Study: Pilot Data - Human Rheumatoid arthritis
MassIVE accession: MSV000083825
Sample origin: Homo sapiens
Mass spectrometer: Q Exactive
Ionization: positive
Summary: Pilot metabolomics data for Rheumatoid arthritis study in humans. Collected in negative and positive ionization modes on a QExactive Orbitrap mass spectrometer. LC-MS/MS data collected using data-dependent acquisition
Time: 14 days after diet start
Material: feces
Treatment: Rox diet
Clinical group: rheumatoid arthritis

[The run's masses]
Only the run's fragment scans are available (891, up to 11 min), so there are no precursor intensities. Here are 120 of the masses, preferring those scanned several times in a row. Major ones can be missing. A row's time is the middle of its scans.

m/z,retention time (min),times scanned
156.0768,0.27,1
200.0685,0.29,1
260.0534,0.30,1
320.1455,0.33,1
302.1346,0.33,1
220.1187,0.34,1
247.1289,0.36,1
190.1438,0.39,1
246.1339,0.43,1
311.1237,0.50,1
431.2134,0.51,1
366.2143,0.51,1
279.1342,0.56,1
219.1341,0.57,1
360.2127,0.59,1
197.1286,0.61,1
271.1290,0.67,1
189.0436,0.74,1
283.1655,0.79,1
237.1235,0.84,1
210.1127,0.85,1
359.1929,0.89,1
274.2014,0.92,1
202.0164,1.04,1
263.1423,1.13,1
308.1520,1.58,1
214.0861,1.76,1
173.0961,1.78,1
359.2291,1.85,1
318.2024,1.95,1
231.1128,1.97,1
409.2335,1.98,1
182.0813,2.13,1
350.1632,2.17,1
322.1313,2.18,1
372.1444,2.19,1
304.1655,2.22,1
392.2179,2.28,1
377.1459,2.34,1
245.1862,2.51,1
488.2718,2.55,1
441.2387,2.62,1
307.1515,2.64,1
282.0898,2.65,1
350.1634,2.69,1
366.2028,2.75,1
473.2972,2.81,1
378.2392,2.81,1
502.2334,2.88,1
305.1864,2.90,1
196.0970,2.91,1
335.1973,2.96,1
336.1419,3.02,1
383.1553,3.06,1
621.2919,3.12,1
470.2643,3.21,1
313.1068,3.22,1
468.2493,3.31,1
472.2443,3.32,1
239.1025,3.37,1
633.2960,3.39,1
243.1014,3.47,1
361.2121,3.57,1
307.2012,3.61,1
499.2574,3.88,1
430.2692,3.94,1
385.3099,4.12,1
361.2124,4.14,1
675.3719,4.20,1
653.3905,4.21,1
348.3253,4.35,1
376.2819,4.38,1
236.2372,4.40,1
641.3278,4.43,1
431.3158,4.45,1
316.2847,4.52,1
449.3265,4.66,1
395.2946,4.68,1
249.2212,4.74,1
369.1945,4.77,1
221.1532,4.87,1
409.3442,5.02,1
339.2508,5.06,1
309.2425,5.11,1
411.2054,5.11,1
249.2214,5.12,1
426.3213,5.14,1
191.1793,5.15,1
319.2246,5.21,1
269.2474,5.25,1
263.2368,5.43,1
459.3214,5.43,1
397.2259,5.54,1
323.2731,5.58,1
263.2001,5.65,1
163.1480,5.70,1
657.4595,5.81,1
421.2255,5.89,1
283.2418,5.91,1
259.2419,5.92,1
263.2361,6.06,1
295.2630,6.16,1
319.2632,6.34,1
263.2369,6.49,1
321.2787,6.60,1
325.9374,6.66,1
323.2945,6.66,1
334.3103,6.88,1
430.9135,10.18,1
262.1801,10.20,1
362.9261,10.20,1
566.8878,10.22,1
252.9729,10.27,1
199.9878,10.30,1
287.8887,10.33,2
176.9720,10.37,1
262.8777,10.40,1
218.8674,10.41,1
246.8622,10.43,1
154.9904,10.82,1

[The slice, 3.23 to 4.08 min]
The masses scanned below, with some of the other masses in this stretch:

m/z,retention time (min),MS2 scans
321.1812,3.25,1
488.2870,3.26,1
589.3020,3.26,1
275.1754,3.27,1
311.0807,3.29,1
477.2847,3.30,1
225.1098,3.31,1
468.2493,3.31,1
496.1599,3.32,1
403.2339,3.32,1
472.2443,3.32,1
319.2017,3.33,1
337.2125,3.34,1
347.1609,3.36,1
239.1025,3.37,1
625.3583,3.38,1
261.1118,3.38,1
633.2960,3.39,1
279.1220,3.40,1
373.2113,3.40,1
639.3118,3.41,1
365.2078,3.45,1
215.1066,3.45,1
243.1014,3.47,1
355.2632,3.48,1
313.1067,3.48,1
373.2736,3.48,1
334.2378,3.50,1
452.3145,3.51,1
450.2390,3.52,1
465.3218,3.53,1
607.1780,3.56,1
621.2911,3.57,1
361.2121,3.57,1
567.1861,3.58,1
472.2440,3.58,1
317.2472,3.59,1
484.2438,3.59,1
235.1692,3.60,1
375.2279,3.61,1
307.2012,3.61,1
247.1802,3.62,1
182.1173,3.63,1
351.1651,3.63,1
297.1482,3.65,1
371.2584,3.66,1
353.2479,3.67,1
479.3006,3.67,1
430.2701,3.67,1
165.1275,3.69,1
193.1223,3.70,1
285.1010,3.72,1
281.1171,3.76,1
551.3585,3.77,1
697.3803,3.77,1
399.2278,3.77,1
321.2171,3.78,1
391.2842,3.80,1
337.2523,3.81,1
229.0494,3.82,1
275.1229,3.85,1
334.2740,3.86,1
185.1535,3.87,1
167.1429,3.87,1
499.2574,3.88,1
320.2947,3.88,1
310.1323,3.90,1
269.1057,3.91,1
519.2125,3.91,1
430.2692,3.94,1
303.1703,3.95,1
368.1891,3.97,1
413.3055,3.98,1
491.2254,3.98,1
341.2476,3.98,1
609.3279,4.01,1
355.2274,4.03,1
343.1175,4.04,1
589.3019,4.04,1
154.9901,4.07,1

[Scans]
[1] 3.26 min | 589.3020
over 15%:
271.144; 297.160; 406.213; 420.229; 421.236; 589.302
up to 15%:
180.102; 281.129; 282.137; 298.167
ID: C33H41N4O6+; most likely C33H40N4O6 as [M+H]+. No structure assigned. Confidence 0.72. Likely class: Tetrapyrroles and derivatives.
Ranked candidates for C33H40N4O6 [M+H]+:
- C=CC1=C(C)C(CC2=NC(=Cc3[nH]c(CC4NC(=O)C(C)=C4CC)c(C)c3CCC(=O)O)C(CCC(=O)O)=C2C)NC1=O (15%)
- something else (85%)
Peak assignments:
- m/z 180.102 C10H14NO2+
- m/z 271.144 C16H19N2O2+
- m/z 281.129 C17H17N2O2+
- m/z 297.160 C18H21N2O2+
- m/z 406.213 C24H28N3O3+
- m/z 420.229 C25H30N3O3+
- m/z 589.302 precursor

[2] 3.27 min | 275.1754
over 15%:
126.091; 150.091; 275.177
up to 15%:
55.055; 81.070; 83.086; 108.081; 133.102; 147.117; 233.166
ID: Tentative composition C16H23N2O2+. May be an in-source fragment. Confidence 0.73.
Peak assignments:
- m/z 55.055 C4H7+
- m/z 81.070 C6H9+
- m/z 83.086 C6H11+
- m/z 108.081 C7H10N+
- m/z 126.091 C7H12NO+
- m/z 133.102 C10H13+
- m/z 147.117 C11H15+
- m/z 150.091 C9H12NO+
- m/z 233.166 C14H21N2O+ (loss of C2H2O)
- m/z 275.177 precursor

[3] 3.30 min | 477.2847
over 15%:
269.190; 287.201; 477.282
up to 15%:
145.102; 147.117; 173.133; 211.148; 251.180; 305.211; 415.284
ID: C27H41O7+; most likely C27H40O7 as [M+H]+. No structure assigned. Confidence 0.83.
Peak assignments:
- m/z 145.102 C11H13+
- m/z 147.117 C11H15+
- m/z 211.148 C16H19+
- m/z 251.180 C19H23+
- m/z 269.190 C19H25O+
- m/z 287.201 C19H27O2+
- m/z 305.211 C19H29O3+
- m/z 415.284 C26H39O4+ (loss of CH2O3)
- m/z 477.282 precursor

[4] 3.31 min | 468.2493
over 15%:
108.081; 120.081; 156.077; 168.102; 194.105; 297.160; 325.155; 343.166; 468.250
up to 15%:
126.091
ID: Tentative composition C26H34N3O5+. Confidence 0.77.
Peak assignments:
- m/z 108.081 C7H10N+
- m/z 120.081 C8H10N+
- m/z 126.091 C7H12NO+
- m/z 156.077 C6H10N3O2+
- m/z 168.102 C9H14NO2+
- m/z 194.105 C10H14N2O2+•
- m/z 297.160 C18H21N2O2+
- m/z 325.155 C19H21N2O3+
- m/z 343.166 C19H23N2O4+
- m/z 468.250 precursor

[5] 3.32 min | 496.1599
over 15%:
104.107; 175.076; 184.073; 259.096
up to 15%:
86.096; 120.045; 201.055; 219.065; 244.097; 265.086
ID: Formula candidates: C26H26NO9+ 0.84. Under C26H26NO9+: assigned product ions: 265.086 C17H13O3+, 259.096 C15H15O4+, 244.097 C14H14NO3+, 219.065 C12H11O4+, 201.055 C12H9O3+, 175.076 C11H11O2+, 120.045 C7H6NO+, 104.107 C5H14NO+, 86.096 C5H12N+.

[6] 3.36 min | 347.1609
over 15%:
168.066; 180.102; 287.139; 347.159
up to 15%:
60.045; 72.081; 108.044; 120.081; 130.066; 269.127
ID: Composition C18H23N2O5+; not identified further. Confidence 0.92.
Peak assignments:
- m/z 60.045 C2H6NO+
- m/z 72.081 C4H10N+
- m/z 108.044 C6H6NO+
- m/z 120.081 C8H10N+
- m/z 130.066 C9H8N+
- m/z 168.066 C8H10NO3+
- m/z 180.102 C10H14NO2+
- m/z 287.139 C16H19N2O3+ (loss of C2H4O2)
- m/z 347.159 precursor

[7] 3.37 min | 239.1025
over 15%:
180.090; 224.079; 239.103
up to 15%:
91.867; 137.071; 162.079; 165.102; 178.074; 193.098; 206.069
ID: C11H15N2O4+; most likely C11H14N2O4 as [M+H]+. No structure assigned. Confidence 0.96.
Peak assignments:
- m/z 137.071 C7H9N2O+
- m/z 162.079 C9H10N2O+•
- m/z 165.102 C9H13N2O+ (loss of C2H2O3)
- m/z 178.074 C9H10N2O2+•
- m/z 180.090 C9H12N2O2+•
- m/z 193.098 C10H13N2O2+ (loss of CH2O2)
- m/z 206.069 C10H10N2O3+•
- m/z 224.079 C10H12N2O4+•
- m/z 239.103 precursor

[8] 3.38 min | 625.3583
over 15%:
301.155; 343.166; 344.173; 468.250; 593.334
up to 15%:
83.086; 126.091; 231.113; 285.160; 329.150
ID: C34H49N4O7+; most likely C34H48N4O7 as [M+H]+. No structure assigned. Confidence 0.98. Likely class: Tetrapyrroles and derivatives.
Peak assignments:
- m/z 83.086 C6H11+
- m/z 126.091 C7H12NO+
- m/z 231.113 C13H15N2O2+
- m/z 285.160 C17H21N2O2+
- m/z 301.155 C17H21N2O3+
- m/z 329.150 C18H21N2O4+
- m/z 343.166 C19H23N2O4+
- m/z 344.173 C19H24N2O4+•
- m/z 468.250 C26H34N3O5+
- m/z 593.334 C33H45N4O6+ (loss of CH4O)

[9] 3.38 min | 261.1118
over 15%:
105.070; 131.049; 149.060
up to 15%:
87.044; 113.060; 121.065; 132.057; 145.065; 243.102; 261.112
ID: Composition C15H17O4+; not identified further. Confidence 1.00. Likely class: Prenol lipids.
Peak assignments:
- m/z 105.070 C8H9+
- m/z 113.060 C6H9O2+
- m/z 121.065 C8H9O+
- m/z 131.049 C9H7O+
- m/z 132.057 C9H8O+•
- m/z 145.065 C10H9O+
- m/z 149.060 C9H9O2+
- m/z 243.102 C15H15O3+ (loss of H2O)
- m/z 261.112 precursor

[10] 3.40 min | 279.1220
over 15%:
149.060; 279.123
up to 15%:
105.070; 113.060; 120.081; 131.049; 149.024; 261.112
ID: C15H19O5+; most likely C15H18O5 as [M+H]+. No structure assigned. Confidence 0.91.
Ranked candidates for C15H18O5 [M+H]+:
- CC(CC(=O)CC(C)c1ccc(C(=O)O)cc1)C(=O)O (in silico) (15%)
- something else (85%)
Peak assignments:
- m/z 105.070 C8H9+
- m/z 113.060 C6H9O2+
- m/z 131.049 C9H7O+
- m/z 149.024 C8H5O3+
- m/z 149.060 C9H9O2+
- m/z 261.112 C15H17O4+ (loss of H2O)
- m/z 279.123 precursor

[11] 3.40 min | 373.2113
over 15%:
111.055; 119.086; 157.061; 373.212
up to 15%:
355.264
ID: Formula candidates: C21H29N2O4+ 0.26. Low-mass fragments fit 157.061 C6H9N2O3+, 119.086 C9H11+, 111.055 C5H7N2O+.

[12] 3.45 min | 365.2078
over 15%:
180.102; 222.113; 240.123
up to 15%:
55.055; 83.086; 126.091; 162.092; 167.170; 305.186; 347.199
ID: Formula candidates: C19H29N2O5+ 0.86. If right, neutral C19H28N2O5, [M+H]+. Under C19H29N2O5+: assigned ions: 305.186 C17H25N2O3+, 240.123 C12H18NO4+, 222.113 C12H16NO3+, 180.102 C10H14NO2+, 162.092 C10H12NO+, 126.091 C7H12NO+, 83.086 C6H11+, 55.055 C4H7+. Mass differences fit C2H4O2 to 305.186.

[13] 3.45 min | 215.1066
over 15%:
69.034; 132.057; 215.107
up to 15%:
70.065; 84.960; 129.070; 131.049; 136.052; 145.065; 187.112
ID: Level 4: C14H15O2+.
Peak assignments:
- m/z 69.034 C4H5O+
- m/z 129.070 C10H9+ (loss of C4H6O2)
- m/z 131.049 C9H7O+ (loss of C5H8O)
- m/z 132.057 C9H8O+•
- m/z 136.052 C8H8O2+•
- m/z 145.065 C10H9O+ (loss of C4H6O)
- m/z 187.112 C13H15O+ (loss of CO)
- m/z 215.107 precursor

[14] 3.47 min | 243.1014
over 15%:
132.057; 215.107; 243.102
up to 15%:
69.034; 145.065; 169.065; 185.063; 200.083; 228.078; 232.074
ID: Composition C15H15O3+; not identified further. Confidence 0.99.
Peak assignments:
- m/z 69.034 C4H5O+
- m/z 132.057 C9H8O+•
- m/z 145.065 C10H9O+ (loss of C5H6O2)
- m/z 169.065 C12H9O+ (loss of C3H6O2)
- m/z 200.083 C13H12O2+•
- m/z 215.107 C14H15O2+ (loss of CO)
- m/z 228.078 C14H12O3+•
- m/z 243.102 precursor

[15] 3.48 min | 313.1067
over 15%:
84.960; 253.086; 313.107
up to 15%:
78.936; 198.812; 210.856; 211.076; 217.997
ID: Composition C18H17O5+; not identified further. This scan alone may not settle the call. Confidence 0.93.
Peak assignments:
- m/z 211.076 C14H11O2+
- m/z 253.086 C16H13O3+ (loss of C2H4O2)
- m/z 313.107 precursor

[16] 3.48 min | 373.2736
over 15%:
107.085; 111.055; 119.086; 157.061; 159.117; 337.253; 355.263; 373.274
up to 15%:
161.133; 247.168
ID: Composition C24H37O3+; not identified further. Confidence 0.99. Likely class: Steroids and steroid derivatives.
Peak assignments:
- m/z 107.085 C8H11+
- m/z 119.086 C9H11+
- m/z 159.117 C12H15+
- m/z 161.133 C12H17+
- m/z 247.168 C16H23O2+
- m/z 337.253 C24H33O+ (loss of 2 H2O)
- m/z 355.263 C24H35O2+ (loss of H2O)
- m/z 373.274 precursor

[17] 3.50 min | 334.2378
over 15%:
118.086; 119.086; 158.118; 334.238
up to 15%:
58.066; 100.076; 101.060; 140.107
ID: Composition C20H32NO3+; not identified further. Confidence 1.00.
Peak assignments:
- m/z 100.076 C5H10NO+
- m/z 101.060 C5H9O2+
- m/z 118.086 C5H12NO2+
- m/z 119.086 C9H11+
- m/z 140.107 C8H14NO+
- m/z 158.118 C8H16NO2+
- m/z 334.238 precursor

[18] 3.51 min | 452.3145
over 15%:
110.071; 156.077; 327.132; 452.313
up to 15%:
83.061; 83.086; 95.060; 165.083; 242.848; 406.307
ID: C24H42N3O5+; most likely C24H41N3O5 as [M+H]+. No structure assigned. Confidence 0.94. Likely class: Carboxylic acids and derivatives.
Ranked candidates for C24H41N3O5 [M+H]+:
- O=C(O)CCCCCCCCCCCCCCCCC(=O)NC(Cc1cnc[nH]1)C(=O)O (in silico) (13%)
- O=C(CCCCCCCC1OC1CCCCCCCCO)NC(Cc1cnc[nH]1)C(=O)O (in silico) (6%)
- something else (81%)
Peak assignments:
- m/z 83.061 C4H7N2+
- m/z 83.086 C6H11+
- m/z 95.060 C5H7N2+
- m/z 110.071 C5H8N3+
- m/z 156.077 C6H10N3O2+
- m/z 406.307 C23H40N3O3+ (loss of CH2O2)
- m/z 452.313 precursor

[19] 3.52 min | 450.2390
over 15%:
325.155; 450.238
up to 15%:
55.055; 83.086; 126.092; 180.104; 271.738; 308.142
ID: Tentative composition C26H32N3O4+. This ion alone may not settle the call. Confidence 0.54.
Peak assignments:
- m/z 55.055 C4H7+
- m/z 83.086 C6H11+
- m/z 126.092 C7H12NO+
- m/z 325.155 C19H21N2O3+
- m/z 450.238 precursor

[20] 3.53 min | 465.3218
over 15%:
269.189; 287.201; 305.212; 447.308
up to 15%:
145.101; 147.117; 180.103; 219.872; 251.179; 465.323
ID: C27H45O6+; most likely C27H44O6 as [M+H]+. No structure assigned. Confidence 0.95. Likely class: Steroids and steroid derivatives.
Ranked candidates for C27H44O6 [M+H]+:
- atroviolacegenin, CC1C2C(CC3C4CC(O)C5CC(O)C(O)CC5(C)C4CCC32C)OC12CCC(CO)CO2 (30%)
- something else (70%)
Peak assignments:
- m/z 145.101 C11H13+
- m/z 147.117 C11H15+
- m/z 251.179 C19H23+
- m/z 287.201 C19H27O2+
- m/z 305.212 C19H29O3+
- m/z 465.323 precursor

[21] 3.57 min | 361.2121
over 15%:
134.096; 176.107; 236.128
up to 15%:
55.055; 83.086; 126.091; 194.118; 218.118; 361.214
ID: Ion C20H29N2O4+; neutral C20H28N2O4, RDBE 8; structure open.
Peak assignments:
- m/z 83.086 C6H11+
- m/z 126.091 C7H12NO+
- m/z 134.096 C9H12N+
- m/z 176.107 C11H14NO+
- m/z 194.118 C11H16NO2+
- m/z 218.118 C13H16NO2+
- m/z 236.128 C13H18NO3+
- m/z 361.214 precursor

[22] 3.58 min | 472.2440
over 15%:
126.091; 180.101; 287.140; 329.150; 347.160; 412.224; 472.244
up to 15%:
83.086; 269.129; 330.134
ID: C25H34N3O6+; most likely C25H33N3O6 as [M+H]+. No structure assigned. Confidence 0.89. Likely class: Tetrapyrroles and derivatives.
Peak assignments:
- m/z 83.086 C6H11+
- m/z 126.091 C7H12NO+
- m/z 180.101 C10H14NO2+
- m/z 269.129 C16H17N2O2+
- m/z 287.140 C16H19N2O3+
- m/z 329.150 C18H21N2O4+
- m/z 330.134 C18H20NO5+
- m/z 347.160 C18H23N2O5+
- m/z 412.224 C23H30N3O4+ (loss of C2H4O2)
- m/z 472.244 precursor

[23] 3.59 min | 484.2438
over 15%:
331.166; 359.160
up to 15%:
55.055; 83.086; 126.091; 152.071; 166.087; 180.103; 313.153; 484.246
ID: Composition C26H34N3O6+; not identified further. Confidence 0.98.
Peak assignments:
- m/z 55.055 C4H7+
- m/z 83.086 C6H11+
- m/z 126.091 C7H12NO+
- m/z 152.071 C8H10NO2+
- m/z 166.087 C9H12NO2+
- m/z 180.103 C10H14NO2+
- m/z 331.166 C18H23N2O4+
- m/z 359.160 C19H23N2O5+
- m/z 484.246 precursor

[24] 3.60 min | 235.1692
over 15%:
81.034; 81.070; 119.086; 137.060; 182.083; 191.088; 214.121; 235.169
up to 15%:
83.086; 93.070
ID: Composition C15H23O2+; not identified further. Much of the strong signal is not assigned to this ion.

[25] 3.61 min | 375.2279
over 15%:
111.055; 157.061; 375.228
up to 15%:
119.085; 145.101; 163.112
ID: Composition C21H31N2O4+; not identified further. Confidence 0.98.
Peak assignments:
- m/z 111.055 C5H7N2O+
- m/z 119.085 C9H11+
- m/z 157.061 C6H9N2O3+
- m/z 375.228 precursor

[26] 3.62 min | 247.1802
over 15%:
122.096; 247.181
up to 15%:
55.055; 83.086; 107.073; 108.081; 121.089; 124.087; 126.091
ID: Composition C15H23N2O+; not identified further. Confidence 0.98.
Peak assignments:
- m/z 83.086 C6H11+
- m/z 122.096 C8H12N+
- m/z 126.091 C7H12NO+
- m/z 247.181 precursor

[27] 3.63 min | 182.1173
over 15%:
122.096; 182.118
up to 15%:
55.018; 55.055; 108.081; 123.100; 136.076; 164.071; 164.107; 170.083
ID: Composition C10H16NO2+; not identified further. Confidence 1.00.
Peak assignments:
- m/z 122.096 C8H12N+ (loss of C2H4O2)
- m/z 136.076 C8H10NO+ (loss of C2H6O)
- m/z 164.107 C10H14NO+ (loss of H2O)
- m/z 182.118 precursor

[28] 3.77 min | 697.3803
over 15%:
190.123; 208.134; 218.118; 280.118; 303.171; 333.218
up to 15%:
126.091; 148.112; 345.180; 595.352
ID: Formula candidates: C37H53N4O9+ 0.11. Low-mass fragments fit 148.112 C10H14N+, 126.091 C7H12NO+.

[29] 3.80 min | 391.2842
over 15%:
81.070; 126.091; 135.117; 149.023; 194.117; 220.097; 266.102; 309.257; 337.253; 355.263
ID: C24H39O4+; most likely C24H38O4 as [M+H]+. No structure assigned. Confidence 0.84. Likely class: Steroids and steroid derivatives.
Ranked candidates for C24H38O4 [M+H]+:
- 12-Ketolithocholic acid, CC(CCC(=O)O)C1CCC2C3CCC4CC(O)CCC4(C)C3CC(=O)C12C (34%)
- 3beta-Hydroxy-11-oxo-5beta-cholan-24-oic Acid, CC(CCC(=O)O)C1CCC2C3CCC4CC(O)CCC4(C)C3C(=O)CC12C (15%)
- 3a,7k-chenodeoxy-cholic-acid, CC(CCC(=O)O)C1CCC2C3C(=O)CC4CC(O)CCC4(C)C3CCC12C (13%)
- 7beta-Hydroxy-12-oxo-5beta-cholan-24-oic Acid, CC(CCC(=O)O)C1CCC2C3C(O)CC4CCCCC4(C)C3CC(=O)C12C (9%)
- CC(CCC(=O)O)C1CCC2C3CCC4CCCCC4(C)C3C(=O)C(O)C12C (8%)
- something else (21%)
Peak assignments:
- m/z 81.070 C6H9+
- m/z 135.117 C10H15+
- m/z 149.023 C8H5O3+
- m/z 309.257 C23H33+
- m/z 337.253 C24H33O+ (loss of 3 H2O)
- m/z 355.263 C24H35O2+ (loss of 2 H2O)

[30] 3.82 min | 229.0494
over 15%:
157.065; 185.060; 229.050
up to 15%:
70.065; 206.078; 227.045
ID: Mass differences fit CO2 to 185.060. Low-mass fragments fit 70.065 C4H8N+.

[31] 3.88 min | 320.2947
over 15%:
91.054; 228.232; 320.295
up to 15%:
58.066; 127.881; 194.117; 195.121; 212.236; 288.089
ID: C21H38NO+; most likely C21H38NO as [M]+. No structure assigned. Confidence 0.92. Likely class: Benzene and substituted derivatives.
Ranked candidates for C21H38NO [M]+:
- benzyl-(12-hydroxydodecyl)-dimethylazanium, C[N+](C)(CCCCCCCCCCCCO)Cc1ccccc1 (48%)
- benzyl-(2-hydroxydodecyl)-dimethylazanium, CCCCCCCCCCC(O)C[N+](C)(C)Cc1ccccc1 (12%)
- benzyl-(11-hydroxydodecyl)-dimethylazanium, CC(O)CCCCCCCCCC[N+](C)(C)Cc1ccccc1 (10%)
- something else (30%)
Peak assignments:
- m/z 58.066 C3H8N+
- m/z 91.054 C7H7+
- m/z 228.232 C14H30NO+ (loss of C7H8)
- m/z 320.295 precursor

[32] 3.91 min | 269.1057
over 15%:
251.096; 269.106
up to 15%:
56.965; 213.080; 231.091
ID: Likely metal adduct ion. This scan alone may not settle the call. Confidence 0.92.

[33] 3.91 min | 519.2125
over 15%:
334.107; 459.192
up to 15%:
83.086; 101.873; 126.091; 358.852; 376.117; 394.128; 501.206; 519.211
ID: Formula candidates: C29H31N2O7+ 0.68. If right, neutral C29H30N2O7, [M+H]+. Under C29H31N2O7+: assigned product ions: 459.192 C27H27N2O5+, 394.128 C22H20NO6+, 376.117 C22H18NO5+, 334.107 C20H16NO4+, 83.086 C6H11+. Mass differences fit C2H4O2 to 459.192.

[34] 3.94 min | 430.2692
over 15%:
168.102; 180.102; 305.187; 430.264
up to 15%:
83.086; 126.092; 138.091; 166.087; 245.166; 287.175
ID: Composition C24H36N3O4+; not identified further. Confidence 0.96.
Peak assignments:
- m/z 83.086 C6H11+
- m/z 126.092 C7H12NO+
- m/z 138.091 C8H12NO+
- m/z 166.087 C9H12NO2+
- m/z 168.102 C9H14NO2+
- m/z 180.102 C10H14NO2+
- m/z 245.166 C15H21N2O+
- m/z 287.175 C17H23N2O2+
- m/z 305.187 C17H25N2O3+

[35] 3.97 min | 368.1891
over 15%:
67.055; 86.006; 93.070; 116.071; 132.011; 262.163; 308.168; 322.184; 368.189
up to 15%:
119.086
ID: C19H30NO4S+; most likely C19H29NO4S as [M+H]+. No structure assigned. Confidence 0.91.
Peak assignments:
- m/z 67.055 C5H7+
- m/z 86.006 C3H4NS+
- m/z 93.070 C7H9+
- m/z 116.071 C5H10NO2+
- m/z 119.086 C9H11+
- m/z 132.011 C4H6NO2S+
- m/z 262.163 C16H24NS+
- m/z 308.168 C17H26NO2S+ (loss of C2H4O2)
- m/z 322.184 C18H28NO2S+ (loss of CH2O2)
- m/z 368.189 precursor

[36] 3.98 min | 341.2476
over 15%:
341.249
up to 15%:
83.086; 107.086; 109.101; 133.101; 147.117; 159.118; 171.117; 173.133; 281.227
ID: Composition C23H33O2+; not identified further. Confidence 0.98.
Ranked candidates:
- Nor-3k, 7a-COOH, CC(CC(=O)O)C1CCC2C3C(O)CC4CC(=O)CCC4(C)C3CCC12C as [M+H-2H2O]+ (14%)
- CC(CC(=O)O)C1CCC2C3C=CC4CC(O)CCC4(C)C3CC(O)C12C as [M+H-2H2O]+ (7%)
- C#CC1(OC(C)=O)CCC2C3CCC4CC=CCC4(C)C3CCC21C as [M+H]+ (5%)
- C=CC1=CCC2C3CC=C4CC(OC(C)=O)CCC4(C)C3CCC12C as [M+H]+ (5%)
- something else (69%)
Peak assignments:
- m/z 83.086 C6H11+
- m/z 107.086 C8H11+
- m/z 109.101 C8H13+
- m/z 133.101 C10H13+
- m/z 147.117 C11H15+
- m/z 159.118 C12H15+
- m/z 171.117 C13H15+
- m/z 173.133 C13H17+
- m/z 281.227 C21H29+ (loss of C2H4O2)
- m/z 341.249 precursor

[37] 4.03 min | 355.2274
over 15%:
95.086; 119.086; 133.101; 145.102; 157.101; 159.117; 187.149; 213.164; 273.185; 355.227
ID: Composition C23H31O3+; not identified further. Confidence 0.97.
Peak assignments:
- m/z 95.086 C7H11+
- m/z 119.086 C9H11+
- m/z 133.101 C10H13+
- m/z 145.102 C11H13+
- m/z 157.101 C12H13+
- m/z 159.117 C12H15+
- m/z 187.149 C14H19+
- m/z 213.164 C16H21+
- m/z 273.185 C18H25O2+ (loss of C5H6O)
- m/z 355.227 precursor

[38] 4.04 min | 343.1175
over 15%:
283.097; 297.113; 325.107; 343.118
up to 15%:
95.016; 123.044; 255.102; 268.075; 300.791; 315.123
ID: Composition C19H19O6+; not identified further. Confidence 1.00.
Peak assignments:
- m/z 255.102 C16H15O3+ (loss of C3H4O3)
- m/z 283.097 C17H15O4+ (loss of C2H4O2)
- m/z 297.113 C18H17O4+ (loss of CH2O2)
- m/z 315.123 C18H19O5+ (loss of CO)
- m/z 325.107 C19H17O5+ (loss of H2O)
- m/z 343.118 precursor

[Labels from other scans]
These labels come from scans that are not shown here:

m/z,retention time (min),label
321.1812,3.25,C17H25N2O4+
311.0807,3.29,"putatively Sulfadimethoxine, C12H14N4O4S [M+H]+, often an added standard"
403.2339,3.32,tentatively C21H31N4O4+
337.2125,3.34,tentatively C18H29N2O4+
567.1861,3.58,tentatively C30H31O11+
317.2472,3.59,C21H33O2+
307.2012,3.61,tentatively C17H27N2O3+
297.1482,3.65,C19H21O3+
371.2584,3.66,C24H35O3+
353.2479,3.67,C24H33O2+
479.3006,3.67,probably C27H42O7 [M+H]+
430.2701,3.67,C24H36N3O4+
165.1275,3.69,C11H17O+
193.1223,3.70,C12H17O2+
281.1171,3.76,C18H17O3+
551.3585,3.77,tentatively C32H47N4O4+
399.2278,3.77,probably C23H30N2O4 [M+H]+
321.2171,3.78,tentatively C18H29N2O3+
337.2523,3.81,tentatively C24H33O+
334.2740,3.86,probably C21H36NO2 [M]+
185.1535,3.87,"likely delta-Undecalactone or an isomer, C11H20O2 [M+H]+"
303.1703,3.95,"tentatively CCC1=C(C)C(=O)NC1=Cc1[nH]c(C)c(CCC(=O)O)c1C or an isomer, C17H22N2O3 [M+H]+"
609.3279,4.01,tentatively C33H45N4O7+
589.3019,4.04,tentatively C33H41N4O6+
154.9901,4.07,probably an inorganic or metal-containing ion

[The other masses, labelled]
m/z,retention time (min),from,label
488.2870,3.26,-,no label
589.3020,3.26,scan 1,probably C33H40N4O6 [M+H]+
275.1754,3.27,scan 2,tentatively C16H23N2O2+
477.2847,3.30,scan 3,probably C27H40O7 [M+H]+
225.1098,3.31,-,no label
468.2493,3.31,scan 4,tentatively C26H34N3O5+
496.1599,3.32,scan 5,no label
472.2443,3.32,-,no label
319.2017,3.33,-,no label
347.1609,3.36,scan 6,C18H23N2O5+
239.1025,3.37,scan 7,probably C11H14N2O4 [M+H]+
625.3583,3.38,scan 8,probably C34H48N4O7 [M+H]+
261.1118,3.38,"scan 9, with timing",probably [M+H-H2O]+ of the molecule that gives 279.1220 (C15H18O5)
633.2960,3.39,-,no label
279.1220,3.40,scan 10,probably C15H18O5 [M+H]+
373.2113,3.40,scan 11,no label
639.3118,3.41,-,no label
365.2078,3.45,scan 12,no label
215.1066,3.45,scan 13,C14H15O2+
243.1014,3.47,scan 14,C15H15O3+
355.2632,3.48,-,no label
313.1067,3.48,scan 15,probably C18H17O5+
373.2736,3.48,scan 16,C24H37O3+
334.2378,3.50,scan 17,C20H32NO3+
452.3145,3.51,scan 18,probably C24H41N3O5 [M+H]+
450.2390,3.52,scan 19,tentatively C26H32N3O4+
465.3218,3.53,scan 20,probably C27H44O6 [M+H]+
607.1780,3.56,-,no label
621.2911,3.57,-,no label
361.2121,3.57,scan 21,C20H29N2O4+
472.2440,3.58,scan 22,probably C25H33N3O6 [M+H]+
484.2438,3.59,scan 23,C26H34N3O6+
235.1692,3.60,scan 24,probably C15H23O2+ (the spectrum may be mixed)
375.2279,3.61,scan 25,C21H31N2O4+
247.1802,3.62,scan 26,C15H23N2O+
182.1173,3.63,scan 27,C10H16NO2+
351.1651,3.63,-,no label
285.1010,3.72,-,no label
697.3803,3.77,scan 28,no label
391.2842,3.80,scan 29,probably C24H38O4 [M+H]+
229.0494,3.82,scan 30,no label
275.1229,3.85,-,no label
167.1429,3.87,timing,probably [M+H-H2O]+ of the molecule that gives 185.1535 (likely delta-Undecalactone or an isomer)
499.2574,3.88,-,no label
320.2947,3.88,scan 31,probably C21H38NO [M]+
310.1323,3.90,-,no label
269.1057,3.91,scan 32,probably a metal adduct ion
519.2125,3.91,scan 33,no label
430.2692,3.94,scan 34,C24H36N3O4+
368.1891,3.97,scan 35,probably C19H29NO4S [M+H]+
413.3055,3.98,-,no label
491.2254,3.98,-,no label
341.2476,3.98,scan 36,C23H33O2+
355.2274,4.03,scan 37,C23H31O3+
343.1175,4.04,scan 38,C19H19O6+

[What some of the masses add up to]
- At 3.40 min, 2 masses probably come from one molecule, C15H18O5: 279.1220 [M+H]+ and 261.1118 [M+H-H2O]+.
- At 3.87 min, 2 masses probably come from one molecule, likely delta-Undecalactone or an isomer (C11H20O2): 185.1535 [M+H]+ and 167.1429 [M+H-H2O]+.